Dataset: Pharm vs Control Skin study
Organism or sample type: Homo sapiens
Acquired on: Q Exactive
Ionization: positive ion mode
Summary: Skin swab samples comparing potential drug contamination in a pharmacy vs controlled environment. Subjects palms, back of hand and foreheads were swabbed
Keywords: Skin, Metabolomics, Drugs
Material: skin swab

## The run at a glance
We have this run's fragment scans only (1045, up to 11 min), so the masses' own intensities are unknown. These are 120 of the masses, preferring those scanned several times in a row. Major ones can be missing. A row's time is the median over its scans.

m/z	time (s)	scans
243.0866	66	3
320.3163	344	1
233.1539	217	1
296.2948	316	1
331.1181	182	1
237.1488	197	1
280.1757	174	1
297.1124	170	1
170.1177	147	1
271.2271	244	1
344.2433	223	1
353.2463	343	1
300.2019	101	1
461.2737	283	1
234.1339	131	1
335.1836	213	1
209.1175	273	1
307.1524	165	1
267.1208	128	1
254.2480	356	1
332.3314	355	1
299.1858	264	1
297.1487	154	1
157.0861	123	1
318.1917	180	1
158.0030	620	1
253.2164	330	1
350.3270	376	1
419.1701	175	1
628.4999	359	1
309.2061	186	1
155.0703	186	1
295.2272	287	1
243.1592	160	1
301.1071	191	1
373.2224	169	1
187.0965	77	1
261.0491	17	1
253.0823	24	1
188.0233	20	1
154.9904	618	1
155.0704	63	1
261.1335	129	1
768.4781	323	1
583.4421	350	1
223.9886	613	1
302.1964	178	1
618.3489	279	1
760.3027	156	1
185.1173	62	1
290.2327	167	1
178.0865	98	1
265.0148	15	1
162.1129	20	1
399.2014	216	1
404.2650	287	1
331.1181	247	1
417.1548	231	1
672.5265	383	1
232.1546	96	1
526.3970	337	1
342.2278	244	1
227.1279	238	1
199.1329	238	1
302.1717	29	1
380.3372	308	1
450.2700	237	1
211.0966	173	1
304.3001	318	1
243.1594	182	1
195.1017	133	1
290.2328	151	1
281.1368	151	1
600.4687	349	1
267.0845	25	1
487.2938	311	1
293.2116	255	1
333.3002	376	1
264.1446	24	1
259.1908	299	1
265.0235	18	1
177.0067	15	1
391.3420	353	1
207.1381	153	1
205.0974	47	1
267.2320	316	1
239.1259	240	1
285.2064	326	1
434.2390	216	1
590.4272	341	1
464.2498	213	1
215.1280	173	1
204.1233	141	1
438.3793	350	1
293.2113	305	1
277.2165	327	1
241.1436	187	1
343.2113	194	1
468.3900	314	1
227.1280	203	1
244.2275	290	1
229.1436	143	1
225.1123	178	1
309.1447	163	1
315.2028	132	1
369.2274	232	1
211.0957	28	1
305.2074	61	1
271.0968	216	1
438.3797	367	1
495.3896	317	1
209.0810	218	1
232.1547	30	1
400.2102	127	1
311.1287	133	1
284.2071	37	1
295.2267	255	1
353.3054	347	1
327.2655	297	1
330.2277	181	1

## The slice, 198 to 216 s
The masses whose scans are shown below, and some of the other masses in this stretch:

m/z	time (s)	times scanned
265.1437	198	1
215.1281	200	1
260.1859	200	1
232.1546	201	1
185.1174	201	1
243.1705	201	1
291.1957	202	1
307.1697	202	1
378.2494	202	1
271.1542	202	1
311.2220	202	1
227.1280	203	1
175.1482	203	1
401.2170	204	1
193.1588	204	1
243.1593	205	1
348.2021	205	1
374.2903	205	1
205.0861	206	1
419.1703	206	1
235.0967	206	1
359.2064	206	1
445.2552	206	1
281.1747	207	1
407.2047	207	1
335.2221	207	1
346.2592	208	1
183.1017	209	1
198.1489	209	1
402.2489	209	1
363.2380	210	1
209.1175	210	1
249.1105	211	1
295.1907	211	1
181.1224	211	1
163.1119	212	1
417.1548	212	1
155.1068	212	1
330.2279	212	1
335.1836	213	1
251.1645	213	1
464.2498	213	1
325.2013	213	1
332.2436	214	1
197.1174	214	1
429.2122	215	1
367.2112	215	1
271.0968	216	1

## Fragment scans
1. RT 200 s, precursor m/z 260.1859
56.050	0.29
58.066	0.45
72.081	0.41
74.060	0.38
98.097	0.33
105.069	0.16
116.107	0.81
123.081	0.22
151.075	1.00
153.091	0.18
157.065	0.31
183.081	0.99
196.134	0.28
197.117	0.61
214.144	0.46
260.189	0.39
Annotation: Best ion formula, uncertain: C13H26NO4+.
Peak formulas, by exact mass: 260.189 precursor; 214.144 C11H20NO3+ (loss of C2H6O); 197.117 C11H17O3+; 196.134 C11H18NO2+; 123.081 C8H11O+; 116.107 C6H14NO+ (loss of C7H12O3); 105.069 C8H9+; 98.097 C6H12N+ (loss of C7H14O4); 74.060 C3H8NO+ (loss of C10H18O3); 72.081 C4H10N+ (loss of C9H16O4); 58.066 C3H8N+; 56.050 C3H6N+

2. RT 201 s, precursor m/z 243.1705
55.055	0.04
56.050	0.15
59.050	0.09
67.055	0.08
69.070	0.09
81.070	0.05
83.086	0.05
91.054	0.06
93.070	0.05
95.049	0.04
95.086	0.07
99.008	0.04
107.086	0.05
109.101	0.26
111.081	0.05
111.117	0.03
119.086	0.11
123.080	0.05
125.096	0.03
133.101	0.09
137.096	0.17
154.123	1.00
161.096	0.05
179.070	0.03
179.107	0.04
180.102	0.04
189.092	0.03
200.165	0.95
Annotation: Best ion formula, uncertain: C12H23N2O3+.
Peak formulas, by exact mass: 200.165 C11H22NO2+ (loss of HNCO); 179.107 C11H15O2+; 161.096 C11H13O+; 154.123 C9H16NO+ (loss of C3H7NO2); 137.096 C9H13O+ (loss of C3H10N2O2); 133.101 C10H13+; 123.080 C8H11O+ (loss of C4H12N2O2); 119.086 C9H11+; 111.081 C7H11O+ (loss of C5H12N2O2); 109.101 C8H13+ (loss of C4H10N2O3); 107.086 C8H11+ (loss of C4H12N2O3); 99.008 C4H3O3+ (loss of C8H20N2); 95.086 C7H11+ (loss of C5H12N2O3); 93.070 C7H9+ (loss of C5H14N2O3); 91.054 C7H7+; 83.086 C6H11+ (loss of C6H12N2O3); 81.070 C6H9+ (loss of C6H14N2O3); 69.070 C5H9+ (loss of C7H14N2O3); 67.055 C5H7+ (loss of C7H16N2O3); 59.050 C3H7O+ (loss of C9H16N2O2); 56.050 C3H6N+ (loss of C9H17NO3)

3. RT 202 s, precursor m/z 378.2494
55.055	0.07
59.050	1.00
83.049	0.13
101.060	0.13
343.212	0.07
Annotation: C18H36NO7+; most likely C18H32O7 as [M+NH4]+. No structure assigned.
Peak formulas, by exact mass: 343.212 C18H31O6+ (loss of H2O + NH3); 101.060 C5H9O2+; 83.049 C5H7O+; 59.050 C3H7O+; 55.055 C4H7+

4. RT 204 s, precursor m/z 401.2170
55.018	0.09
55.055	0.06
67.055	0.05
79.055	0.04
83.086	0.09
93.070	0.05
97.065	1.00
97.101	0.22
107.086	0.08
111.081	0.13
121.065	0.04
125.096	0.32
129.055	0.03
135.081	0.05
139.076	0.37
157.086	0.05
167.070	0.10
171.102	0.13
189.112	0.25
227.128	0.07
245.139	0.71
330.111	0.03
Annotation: Formula candidates: C20H33O8+ 0.88. If right, neutral C20H32O8, [M+H]+. Under C20H33O8+: fragments: 245.139 C12H21O5+, 227.128 C12H19O4+, 189.112 C9H17O4+, 171.102 C9H15O3+, 167.070 C9H11O3+, 157.086 C8H13O3+, 139.076 C8H11O2+, 135.081 C9H11O+, 125.096 C8H13O+, 111.081 C7H11O+, 107.086 C8H11+, 97.101 C7H13+, 97.065 C6H9O+, 93.070 C7H9+, 83.086 C6H11+, 67.055 C5H7+, 55.055 C4H7+, 55.018 C3H3O+.

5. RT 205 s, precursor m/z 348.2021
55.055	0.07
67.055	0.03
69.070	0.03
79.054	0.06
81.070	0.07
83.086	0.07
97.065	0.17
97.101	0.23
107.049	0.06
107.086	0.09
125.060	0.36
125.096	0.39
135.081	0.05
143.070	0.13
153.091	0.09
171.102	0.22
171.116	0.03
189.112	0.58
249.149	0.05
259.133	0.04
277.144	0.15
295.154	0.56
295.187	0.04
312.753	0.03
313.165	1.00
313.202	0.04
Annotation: Best ion formula, uncertain: C16H30NO7+.
Peak formulas, by exact mass: 313.165 C16H25O6+ (loss of H2O + NH3); 295.154 C16H23O5+ (loss of 2 H2O + NH3); 277.144 C16H21O4+; 259.133 C16H19O3+; 249.149 C15H21O3+; 189.112 C9H17O4+ (loss of C7H13NO3); 171.102 C9H15O3+ (loss of C7H15NO4); 153.091 C9H13O2+ (loss of C7H17NO5); 143.070 C7H11O3+; 135.081 C9H11O+; 125.096 C8H13O+; 125.060 C7H9O2+; 107.086 C8H11+; 107.049 C7H7O+; 97.101 C7H13+; 97.065 C6H9O+; 83.086 C6H11+; 81.070 C6H9+; 79.054 C6H7+; 55.055 C4H7+

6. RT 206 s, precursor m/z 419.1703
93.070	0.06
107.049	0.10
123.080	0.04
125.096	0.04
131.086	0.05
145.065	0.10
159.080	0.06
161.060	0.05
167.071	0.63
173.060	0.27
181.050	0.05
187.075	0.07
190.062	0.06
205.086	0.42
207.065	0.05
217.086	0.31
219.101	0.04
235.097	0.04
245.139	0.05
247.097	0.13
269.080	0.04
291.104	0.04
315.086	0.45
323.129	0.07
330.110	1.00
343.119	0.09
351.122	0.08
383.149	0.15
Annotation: [M+H]+ of C22H26O8; best candidate, uncertain: syringaresinol, COc1cc(C2OCC3C(c4cc(OC)c(O)c(OC)c4)OCC23)cc(OC)c1O.
Candidates for C22H26O8 [M+H]+, with the chance of each: 0.56 syringaresinol, COc1cc(C2OCC3C(c4cc(OC)c(O)c(OC)c4)OCC23)cc(OC)c1O; 0.44 something else
Peak formulas, by exact mass: 383.149 C22H23O6+ (loss of 2 H2O); 351.122 C21H19O5+; 343.119 C19H19O6+ (loss of C3H8O2); 330.110 C18H18O6+•; 323.129 C20H19O4+; 315.086 C17H15O6+ (loss of C5H12O2); 247.097 C14H15O4+ (loss of C8H12O4); 245.139 C12H21O5+ (loss of C10H6O3); 235.097 C13H15O4+ (loss of C9H12O4); 217.086 C13H13O3+; 207.065 C11H11O4+; 205.086 C12H13O3+; 187.075 C12H11O2+; 181.050 C9H9O4+; 173.060 C11H9O2+; 167.071 C9H11O3+; 161.060 C10H9O2+; 159.080 C11H11O+; 145.065 C10H9O+; 131.086 C10H11+; 123.080 C8H11O+; 107.049 C7H7O+; 93.070 C7H9+

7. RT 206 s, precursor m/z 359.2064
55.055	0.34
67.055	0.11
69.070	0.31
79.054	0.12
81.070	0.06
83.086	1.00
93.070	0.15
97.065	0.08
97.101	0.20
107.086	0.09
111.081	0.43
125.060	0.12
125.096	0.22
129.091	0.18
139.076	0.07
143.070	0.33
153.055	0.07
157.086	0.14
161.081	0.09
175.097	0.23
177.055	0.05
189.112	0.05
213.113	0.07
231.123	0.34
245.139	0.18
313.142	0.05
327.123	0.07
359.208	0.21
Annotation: Best ion formula, uncertain: C18H31O7+.
Candidates for C18H30O7 [M+H]+, with the chance of each: 0.16 9-[(8-carboxyoctanoyl)oxy]-9-oxononanoic acid, O=C(O)CCCCCCCC(=O)OC(=O)CCCCCCCC(=O)O; 0.84 something else
Peak formulas, by exact mass: 359.208 precursor; 245.139 C12H21O5+ (loss of C6H10O2); 231.123 C11H19O5+ (loss of C7H12O2); 213.113 C11H17O4+ (loss of C7H14O3); 189.112 C9H17O4+ (loss of C9H14O3); 177.055 C10H9O3+; 175.097 C8H15O4+ (loss of C10H16O3); 161.081 C7H13O4+ (loss of C11H18O3); 157.086 C8H13O3+; 153.055 C8H9O3+; 143.070 C7H11O3+; 139.076 C8H11O2+; 129.091 C7H13O2+; 125.096 C8H13O+; 125.060 C7H9O2+; 111.081 C7H11O+; 107.086 C8H11+; 97.101 C7H13+; 97.065 C6H9O+; 93.070 C7H9+; 83.086 C6H11+; 81.070 C6H9+; 79.054 C6H7+; 69.070 C5H9+; 67.055 C5H7+; 55.055 C4H7+

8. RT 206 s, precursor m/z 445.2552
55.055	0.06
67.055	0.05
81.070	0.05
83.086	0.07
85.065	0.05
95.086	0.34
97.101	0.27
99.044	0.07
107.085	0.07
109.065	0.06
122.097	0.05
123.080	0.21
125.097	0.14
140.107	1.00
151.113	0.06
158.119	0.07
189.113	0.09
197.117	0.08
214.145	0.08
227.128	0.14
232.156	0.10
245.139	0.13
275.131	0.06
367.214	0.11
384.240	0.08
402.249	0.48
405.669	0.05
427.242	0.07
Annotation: C21H37N2O8+; most likely C21H36N2O8 as [M+H]+. No structure assigned.
Peak formulas, by exact mass: 402.249 C20H36NO7+ (loss of HNCO); 245.139 C12H21O5+; 227.128 C12H19O4+; 214.145 C11H20NO3+; 197.117 C11H17O3+; 189.113 C9H17O4+; 151.113 C10H15O+; 140.107 C8H14NO+; 125.097 C8H13O+; 123.080 C8H11O+; 122.097 C8H12N+; 109.065 C7H9O+; 107.085 C8H11+; 99.044 C5H7O2+; 97.101 C7H13+; 95.086 C7H11+; 85.065 C5H9O+; 83.086 C6H11+; 81.070 C6H9+; 67.055 C5H7+; 55.055 C4H7+

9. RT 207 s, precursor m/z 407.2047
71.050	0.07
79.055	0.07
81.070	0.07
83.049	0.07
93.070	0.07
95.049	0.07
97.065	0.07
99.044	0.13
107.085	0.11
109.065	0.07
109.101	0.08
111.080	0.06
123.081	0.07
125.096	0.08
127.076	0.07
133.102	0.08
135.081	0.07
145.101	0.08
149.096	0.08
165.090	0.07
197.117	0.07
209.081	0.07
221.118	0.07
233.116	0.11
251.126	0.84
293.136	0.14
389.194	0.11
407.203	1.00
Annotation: Best ion formula, uncertain: C20H32NaO7+.
Peak formulas, by exact mass: 407.203 precursor; 389.194 C20H30NaO6+ (loss of H2O); 293.136 C14H22NaO5+ (loss of C6H10O2); 251.126 C12H20NaO4+ (loss of C8H12O3); 233.116 C12H18NaO3+ (loss of C8H14O4); 221.118 C13H17O3+ (loss of C7H15NaO4); 209.081 C11H13O4+ (loss of C9H19NaO3); 197.117 C11H17O3+; 165.090 C10H13O2+; 149.096 C10H13O+; 145.101 C11H13+; 135.081 C9H11O+; 133.102 C10H13+; 127.076 C7H11O2+; 125.096 C8H13O+; 123.081 C8H11O+; 111.080 C7H11O+; 109.101 C8H13+; 109.065 C7H9O+; 107.085 C8H11+; 99.044 C5H7O2+; 97.065 C6H9O+; 95.049 C6H7O+; 93.070 C7H9+; 83.049 C5H7O+; 81.070 C6H9+; 79.055 C6H7+; 71.050 C4H7O+

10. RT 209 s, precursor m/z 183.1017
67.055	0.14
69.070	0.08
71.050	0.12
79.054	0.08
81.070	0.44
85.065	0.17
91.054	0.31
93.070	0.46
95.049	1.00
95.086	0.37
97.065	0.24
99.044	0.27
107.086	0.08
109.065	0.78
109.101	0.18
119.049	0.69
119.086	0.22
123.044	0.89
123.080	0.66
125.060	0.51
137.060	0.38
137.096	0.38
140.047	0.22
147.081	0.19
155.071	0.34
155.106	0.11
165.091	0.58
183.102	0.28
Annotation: Ion formula C10H15O3+; adduct and structure open.
Peak formulas, by exact mass: 183.102 precursor; 165.091 C10H13O2+ (loss of H2O); 155.106 C9H15O2+ (loss of CO); 155.071 C8H11O3+ (loss of C2H4); 147.081 C10H11O+ (loss of 2 H2O); 140.047 C7H8O3+•; 137.096 C9H13O+ (loss of CH2O2); 137.060 C8H9O2+ (loss of C2H6O); 125.060 C7H9O2+ (loss of C3H6O); 123.080 C8H11O+ (loss of C2H4O2); 123.044 C7H7O2+ (loss of C3H8O); 119.086 C9H11+ (loss of CH2O2 + H2O); 119.049 C8H7O+; 109.101 C8H13+ (loss of C2H2O3); 109.065 C7H9O+ (loss of C3H6O2); 107.086 C8H11+ (loss of C2H4O3); 99.044 C5H7O2+ (loss of C5H8O); 97.065 C6H9O+ (loss of C4H6O2); 95.086 C7H11+ (loss of C3H4O3); 95.049 C6H7O+ (loss of C4H8O2); 93.070 C7H9+ (loss of C3H6O3); 91.054 C7H7+ (loss of C3H8O3); 85.065 C5H9O+ (loss of C5H6O2); 81.070 C6H9+ (loss of C4H6O3); 79.054 C6H7+ (loss of C4H8O3); 71.050 C4H7O+ (loss of C6H8O2); 69.070 C5H9+ (loss of C5H6O3); 67.055 C5H7+ (loss of C5H8O3)

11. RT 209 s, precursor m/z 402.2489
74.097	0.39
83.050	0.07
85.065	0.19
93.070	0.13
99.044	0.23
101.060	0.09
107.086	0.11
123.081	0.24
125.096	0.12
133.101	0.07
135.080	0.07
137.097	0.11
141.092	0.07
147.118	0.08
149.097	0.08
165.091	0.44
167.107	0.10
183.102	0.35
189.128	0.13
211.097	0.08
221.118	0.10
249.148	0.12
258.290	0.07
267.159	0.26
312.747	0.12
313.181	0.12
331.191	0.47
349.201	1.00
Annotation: Best ion formula, uncertain: C20H36NO7+. A better scan would help confirm this.
Peak formulas, by exact mass: 349.201 C20H29O5+ (loss of 2 H2O + NH3); 331.191 C20H27O4+; 267.159 C15H23O4+ (loss of C5H13NO3); 221.118 C13H17O3+; 211.097 C11H15O4+ (loss of C9H21NO3); 189.128 C13H17O+; 183.102 C10H15O3+; 167.107 C10H15O2+; 165.091 C10H13O2+; 149.097 C10H13O+; 147.118 C11H15+; 141.092 C8H13O2+; 137.097 C9H13O+; 135.080 C9H11O+; 133.101 C10H13+; 125.096 C8H13O+; 123.081 C8H11O+; 107.086 C8H11+; 101.060 C5H9O2+; 99.044 C5H7O2+; 93.070 C7H9+; 85.065 C5H9O+; 83.050 C5H7O+

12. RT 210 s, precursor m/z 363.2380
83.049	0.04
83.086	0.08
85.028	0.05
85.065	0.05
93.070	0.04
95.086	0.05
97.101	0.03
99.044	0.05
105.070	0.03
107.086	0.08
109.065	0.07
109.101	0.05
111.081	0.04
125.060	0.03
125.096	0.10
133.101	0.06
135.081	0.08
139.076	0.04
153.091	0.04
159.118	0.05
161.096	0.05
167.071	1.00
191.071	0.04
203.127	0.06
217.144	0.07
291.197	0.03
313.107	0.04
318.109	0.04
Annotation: C18H35O7+; most likely C18H34O7 as [M+H]+. No structure assigned.
Peak formulas, by exact mass: 217.144 C11H21O4+ (loss of C7H14O3); 203.127 C10H19O4+ (loss of C8H16O3); 191.071 C11H11O3+; 167.071 C9H11O3+; 161.096 C11H13O+; 159.118 C12H15+; 135.081 C9H11O+; 133.101 C10H13+; 125.096 C8H13O+; 109.101 C8H13+; 109.065 C7H9O+; 107.086 C8H11+; 99.044 C5H7O2+; 95.086 C7H11+; 85.065 C5H9O+; 85.028 C4H5O2+; 83.086 C6H11+

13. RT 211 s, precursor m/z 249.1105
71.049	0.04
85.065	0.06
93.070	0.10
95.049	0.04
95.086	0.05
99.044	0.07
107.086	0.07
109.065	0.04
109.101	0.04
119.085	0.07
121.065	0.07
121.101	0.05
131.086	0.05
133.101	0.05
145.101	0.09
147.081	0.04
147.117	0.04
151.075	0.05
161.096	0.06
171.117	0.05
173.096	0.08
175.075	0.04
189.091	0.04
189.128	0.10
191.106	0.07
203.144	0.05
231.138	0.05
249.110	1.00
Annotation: C12H18NaO4+; most likely C12H18O4 as [M+Na]+. No structure assigned. A better scan would help confirm this.
Peak formulas, by exact mass: 249.110 precursor; 191.106 C12H15O2+; 189.091 C12H13O2+; 175.075 C11H11O2+; 173.096 C12H13O+; 161.096 C11H13O+; 151.075 C9H11O2+ (loss of C3H7NaO2); 147.117 C11H15+ (loss of CH3NaO4); 147.081 C10H11O+; 145.101 C11H13+; 133.101 C10H13+ (loss of C2H5NaO4); 131.086 C10H11+; 121.101 C9H13+ (loss of C3H5NaO4); 121.065 C8H9O+ (loss of C4H9NaO3); 119.085 C9H11+ (loss of C3H7NaO4); 109.101 C8H13+ (loss of C4H5NaO4); 109.065 C7H9O+ (loss of C5H9NaO3); 107.086 C8H11+ (loss of C4H7NaO4); 99.044 C5H7O2+ (loss of C7H11NaO2); 95.086 C7H11+ (loss of C5H7NaO4); 95.049 C6H7O+ (loss of C6H11NaO3); 93.070 C7H9+ (loss of C5H9NaO4); 85.065 C5H9O+ (loss of C7H9NaO3); 71.049 C4H7O+ (loss of C8H11NaO3)

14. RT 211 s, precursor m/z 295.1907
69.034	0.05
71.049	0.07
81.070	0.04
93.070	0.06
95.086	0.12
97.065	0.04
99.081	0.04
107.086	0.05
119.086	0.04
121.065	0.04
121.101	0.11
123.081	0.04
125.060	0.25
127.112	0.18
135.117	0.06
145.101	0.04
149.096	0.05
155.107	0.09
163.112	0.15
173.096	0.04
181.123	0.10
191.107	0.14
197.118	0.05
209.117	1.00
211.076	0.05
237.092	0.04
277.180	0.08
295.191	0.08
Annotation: Ion formula C17H27O4+; adduct and structure open.
Peak formulas, by exact mass: 295.191 precursor; 277.180 C17H25O3+ (loss of H2O); 209.117 C12H17O3+ (loss of C5H10O); 197.118 C11H17O3+ (loss of C6H10O); 191.107 C12H15O2+ (loss of C5H12O2); 181.123 C11H17O2+ (loss of C6H10O2); 163.112 C11H15O+ (loss of C6H12O3); 155.107 C9H15O2+ (loss of C8H12O2); 149.096 C10H13O+ (loss of C7H14O3); 135.117 C10H15+ (loss of C7H12O4); 127.112 C8H15O+ (loss of C9H12O3); 125.060 C7H9O2+ (loss of C10H18O2); 123.081 C8H11O+ (loss of C9H16O3); 121.101 C9H13+ (loss of C8H14O4); 121.065 C8H9O+ (loss of C9H18O3); 107.086 C8H11+ (loss of C9H16O4); 99.081 C6H11O+ (loss of C11H16O3); 97.065 C6H9O+ (loss of C11H18O3); 95.086 C7H11+; 93.070 C7H9+; 71.049 C4H7O+; 69.034 C4H5O+

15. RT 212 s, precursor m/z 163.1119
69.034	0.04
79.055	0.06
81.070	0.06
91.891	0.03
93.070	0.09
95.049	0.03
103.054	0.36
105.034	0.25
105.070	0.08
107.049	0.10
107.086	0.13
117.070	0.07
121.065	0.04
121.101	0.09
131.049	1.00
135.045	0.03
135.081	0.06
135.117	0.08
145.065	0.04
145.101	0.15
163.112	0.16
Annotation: Ion formula C11H15O+; adduct and structure open.

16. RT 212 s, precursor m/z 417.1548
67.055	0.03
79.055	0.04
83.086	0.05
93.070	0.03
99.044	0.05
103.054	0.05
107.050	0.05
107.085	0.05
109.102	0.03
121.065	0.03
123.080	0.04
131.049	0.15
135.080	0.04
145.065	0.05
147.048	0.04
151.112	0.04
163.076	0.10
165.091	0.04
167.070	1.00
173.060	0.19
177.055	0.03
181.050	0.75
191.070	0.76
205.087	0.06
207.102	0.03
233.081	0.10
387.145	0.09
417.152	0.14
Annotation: Ion formula C22H25O8+; adduct and structure open. Class: Furanoid lignans.
Peak formulas, by exact mass: 417.152 precursor; 387.145 C21H23O7+ (loss of CH2O); 233.081 C13H13O4+ (loss of C9H12O4); 205.087 C12H13O3+; 191.070 C11H11O3+; 181.050 C9H9O4+; 173.060 C11H9O2+; 167.070 C9H11O3+; 165.091 C10H13O2+; 163.076 C10H11O2+; 145.065 C10H9O+; 135.080 C9H11O+; 131.049 C9H7O+; 107.085 C8H11+; 107.050 C7H7O+; 103.054 C8H7+; 99.044 C5H7O2+; 83.086 C6H11+; 79.055 C6H7+

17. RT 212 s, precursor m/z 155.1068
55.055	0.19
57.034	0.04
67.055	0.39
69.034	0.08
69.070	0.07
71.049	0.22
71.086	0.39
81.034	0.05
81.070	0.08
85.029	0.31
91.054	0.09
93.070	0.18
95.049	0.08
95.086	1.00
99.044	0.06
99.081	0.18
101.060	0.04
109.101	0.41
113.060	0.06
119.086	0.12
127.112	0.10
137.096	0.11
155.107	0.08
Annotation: Ion formula C9H15O2+; adduct and structure open.
Peak formulas, by exact mass: 155.107 precursor; 137.096 C9H13O+ (loss of H2O); 127.112 C8H15O+ (loss of CO); 119.086 C9H11+ (loss of 2 H2O); 113.060 C6H9O2+ (loss of C3H6); 109.101 C8H13+ (loss of CH2O2); 99.081 C6H11O+ (loss of C3H4O); 99.044 C5H7O2+ (loss of C4H8); 95.086 C7H11+ (loss of C2H4O2); 95.049 C6H7O+ (loss of C3H8O); 93.070 C7H9+ (loss of C2H6O2); 91.054 C7H7+; 85.029 C4H5O2+ (loss of C5H10); 81.070 C6H9+ (loss of C3H6O2); 81.034 C5H5O+ (loss of C4H10O); 71.086 C5H11+ (loss of C4H4O2); 71.049 C4H7O+ (loss of C5H8O); 69.070 C5H9+ (loss of C4H6O2); 69.034 C4H5O+ (loss of C5H10O); 67.055 C5H7+ (loss of C4H8O2); 57.034 C3H5O+ (loss of C6H10O); 55.055 C4H7+ (loss of C5H8O2)

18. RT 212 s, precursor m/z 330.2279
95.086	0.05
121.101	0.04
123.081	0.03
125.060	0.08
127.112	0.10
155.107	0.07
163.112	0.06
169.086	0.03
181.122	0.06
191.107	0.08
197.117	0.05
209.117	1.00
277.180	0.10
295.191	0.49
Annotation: C17H32NO5+; most likely C17H28O5 as [M+NH4]+. No structure assigned. Much of the strong signal is not assigned to this ion.

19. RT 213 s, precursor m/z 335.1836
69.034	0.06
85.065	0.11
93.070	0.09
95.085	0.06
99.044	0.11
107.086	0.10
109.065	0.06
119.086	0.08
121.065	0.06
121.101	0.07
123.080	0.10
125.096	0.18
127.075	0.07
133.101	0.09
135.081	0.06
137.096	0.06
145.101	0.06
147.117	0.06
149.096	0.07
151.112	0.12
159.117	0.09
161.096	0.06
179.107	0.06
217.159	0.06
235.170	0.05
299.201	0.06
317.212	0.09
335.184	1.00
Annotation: Comes out with scan 18, and together they fit one molecule, C17H28O5, as [M+NH4]+ there and [M+Na]+ here. So this ion is probably C17H28NaO5+.
Peak formulas, by exact mass: 335.184 precursor; 235.170 C15H23O2+ (loss of C2H5NaO3); 217.159 C15H21O+; 179.107 C11H15O2+ (loss of C6H13NaO3); 161.096 C11H13O+; 159.117 C12H15+; 151.112 C10H15O+ (loss of C7H13NaO4); 149.096 C10H13O+ (loss of C7H15NaO4); 147.117 C11H15+ (loss of C6H13NaO5); 145.101 C11H13+; 137.096 C9H13O+ (loss of C8H15NaO4); 135.081 C9H11O+; 133.101 C10H13+; 127.075 C7H11O2+; 125.096 C8H13O+; 123.080 C8H11O+; 121.101 C9H13+; 121.065 C8H9O+; 119.086 C9H11+; 109.065 C7H9O+; 107.086 C8H11+; 99.044 C5H7O2+; 95.085 C7H11+; 93.070 C7H9+; 85.065 C5H9O+; 69.034 C4H5O+

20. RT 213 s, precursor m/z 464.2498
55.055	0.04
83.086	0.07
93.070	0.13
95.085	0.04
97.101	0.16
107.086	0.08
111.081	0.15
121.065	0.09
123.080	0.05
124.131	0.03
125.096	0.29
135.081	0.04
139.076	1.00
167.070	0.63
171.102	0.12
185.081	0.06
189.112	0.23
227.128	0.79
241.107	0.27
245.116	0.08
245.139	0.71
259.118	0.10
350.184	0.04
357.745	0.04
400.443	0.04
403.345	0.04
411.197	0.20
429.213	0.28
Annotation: Best ion formula, uncertain: C21H38NO10+.
Peak formulas, by exact mass: 429.213 C21H33O9+ (loss of H2O + NH3); 259.118 C12H19O6+; 245.139 C12H21O5+; 241.107 C12H17O5+; 227.128 C12H19O4+; 189.112 C9H17O4+; 185.081 C9H13O4+; 171.102 C9H15O3+; 167.070 C9H11O3+; 139.076 C8H11O2+; 135.081 C9H11O+; 125.096 C8H13O+; 123.080 C8H11O+; 121.065 C8H9O+; 111.081 C7H11O+; 107.086 C8H11+; 97.101 C7H13+; 93.070 C7H9+; 83.086 C6H11+

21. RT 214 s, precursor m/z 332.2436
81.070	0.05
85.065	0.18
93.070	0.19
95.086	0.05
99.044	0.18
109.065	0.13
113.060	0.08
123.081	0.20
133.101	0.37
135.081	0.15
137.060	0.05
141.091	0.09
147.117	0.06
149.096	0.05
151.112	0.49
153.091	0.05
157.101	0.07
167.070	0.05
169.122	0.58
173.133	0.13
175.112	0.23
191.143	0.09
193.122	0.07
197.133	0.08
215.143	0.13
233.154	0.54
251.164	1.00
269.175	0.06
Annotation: C17H34NO5+; most likely C17H30O5 as [M+NH4]+. No structure assigned.
Peak formulas, by exact mass: 269.175 C15H25O4+; 251.164 C15H23O3+; 233.154 C15H21O2+; 215.143 C15H19O+; 175.112 C12H15O+; 173.133 C13H17+; 169.122 C10H17O2+ (loss of C7H17NO3); 167.070 C9H11O3+; 157.101 C12H13+; 153.091 C9H13O2+; 151.112 C10H15O+; 149.096 C10H13O+; 147.117 C11H15+; 141.091 C8H13O2+ (loss of C9H21NO3); 137.060 C8H9O2+; 135.081 C9H11O+; 133.101 C10H13+; 123.081 C8H11O+; 113.060 C6H9O2+; 109.065 C7H9O+; 99.044 C5H7O2+; 95.086 C7H11+; 93.070 C7H9+; 85.065 C5H9O+; 81.070 C6H9+

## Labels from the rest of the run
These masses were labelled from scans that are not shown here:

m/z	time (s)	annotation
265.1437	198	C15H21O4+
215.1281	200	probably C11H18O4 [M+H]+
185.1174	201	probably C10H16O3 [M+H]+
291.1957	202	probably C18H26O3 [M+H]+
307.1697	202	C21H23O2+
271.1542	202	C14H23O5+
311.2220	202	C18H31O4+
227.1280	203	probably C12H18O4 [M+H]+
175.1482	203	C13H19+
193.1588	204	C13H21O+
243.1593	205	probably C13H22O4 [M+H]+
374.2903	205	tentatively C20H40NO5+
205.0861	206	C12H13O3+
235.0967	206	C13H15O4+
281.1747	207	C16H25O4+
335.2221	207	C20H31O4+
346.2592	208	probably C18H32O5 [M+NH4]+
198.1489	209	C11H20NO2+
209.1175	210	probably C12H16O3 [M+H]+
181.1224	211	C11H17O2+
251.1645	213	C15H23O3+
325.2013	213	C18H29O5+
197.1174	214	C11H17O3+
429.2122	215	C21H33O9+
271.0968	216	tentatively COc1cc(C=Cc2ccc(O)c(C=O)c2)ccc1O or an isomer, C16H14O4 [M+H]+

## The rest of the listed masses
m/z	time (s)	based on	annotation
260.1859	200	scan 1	tentatively C13H26NO4+
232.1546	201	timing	probably [M+NH4]+ of the molecule that gives 215.1281 (C11H18O4)
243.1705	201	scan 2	tentatively C12H23N2O3+
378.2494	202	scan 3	probably C18H32O7 [M+NH4]+
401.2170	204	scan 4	not assigned
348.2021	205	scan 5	tentatively C16H30NO7+
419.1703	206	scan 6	tentatively syringaresinol, C22H26O8 [M+H]+
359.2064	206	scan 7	tentatively C18H31O7+
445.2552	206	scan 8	probably C21H36N2O8 [M+H]+
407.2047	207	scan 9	tentatively C20H32NaO7+
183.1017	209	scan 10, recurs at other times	C10H15O3+ (perhaps background, or a peak's tail)
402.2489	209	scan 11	tentatively C20H36NO7+
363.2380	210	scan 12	probably C18H34O7 [M+H]+
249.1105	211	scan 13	probably C12H18O4 [M+Na]+
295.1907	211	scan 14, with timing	probably [M+H-H2O]+ of the molecule that gives 330.2279 (C17H28O5)
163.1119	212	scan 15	probably C11H15O+
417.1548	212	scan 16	C22H25O8+
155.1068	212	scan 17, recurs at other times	C9H15O2+ (perhaps background, or a peak's tail)
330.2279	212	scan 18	probably C17H28O5 [M+NH4]+ (the spectrum may be mixed)
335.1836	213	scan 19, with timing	probably [M+Na]+ of the molecule that gives 330.2279 (C17H28O5)
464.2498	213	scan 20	tentatively C21H38NO10+
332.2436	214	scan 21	probably C17H30O5 [M+NH4]+
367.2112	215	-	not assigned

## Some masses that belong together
- At 200 s, 2 masses probably come from one molecule, C11H18O4: 215.1281 [M+H]+ and 232.1546 [M+NH4]+.
- At 212 s, 3 masses probably come from one molecule, C17H28O5: 330.2279 [M+NH4]+, 335.1836 [M+Na]+ and 295.1907 [M+H-H2O]+.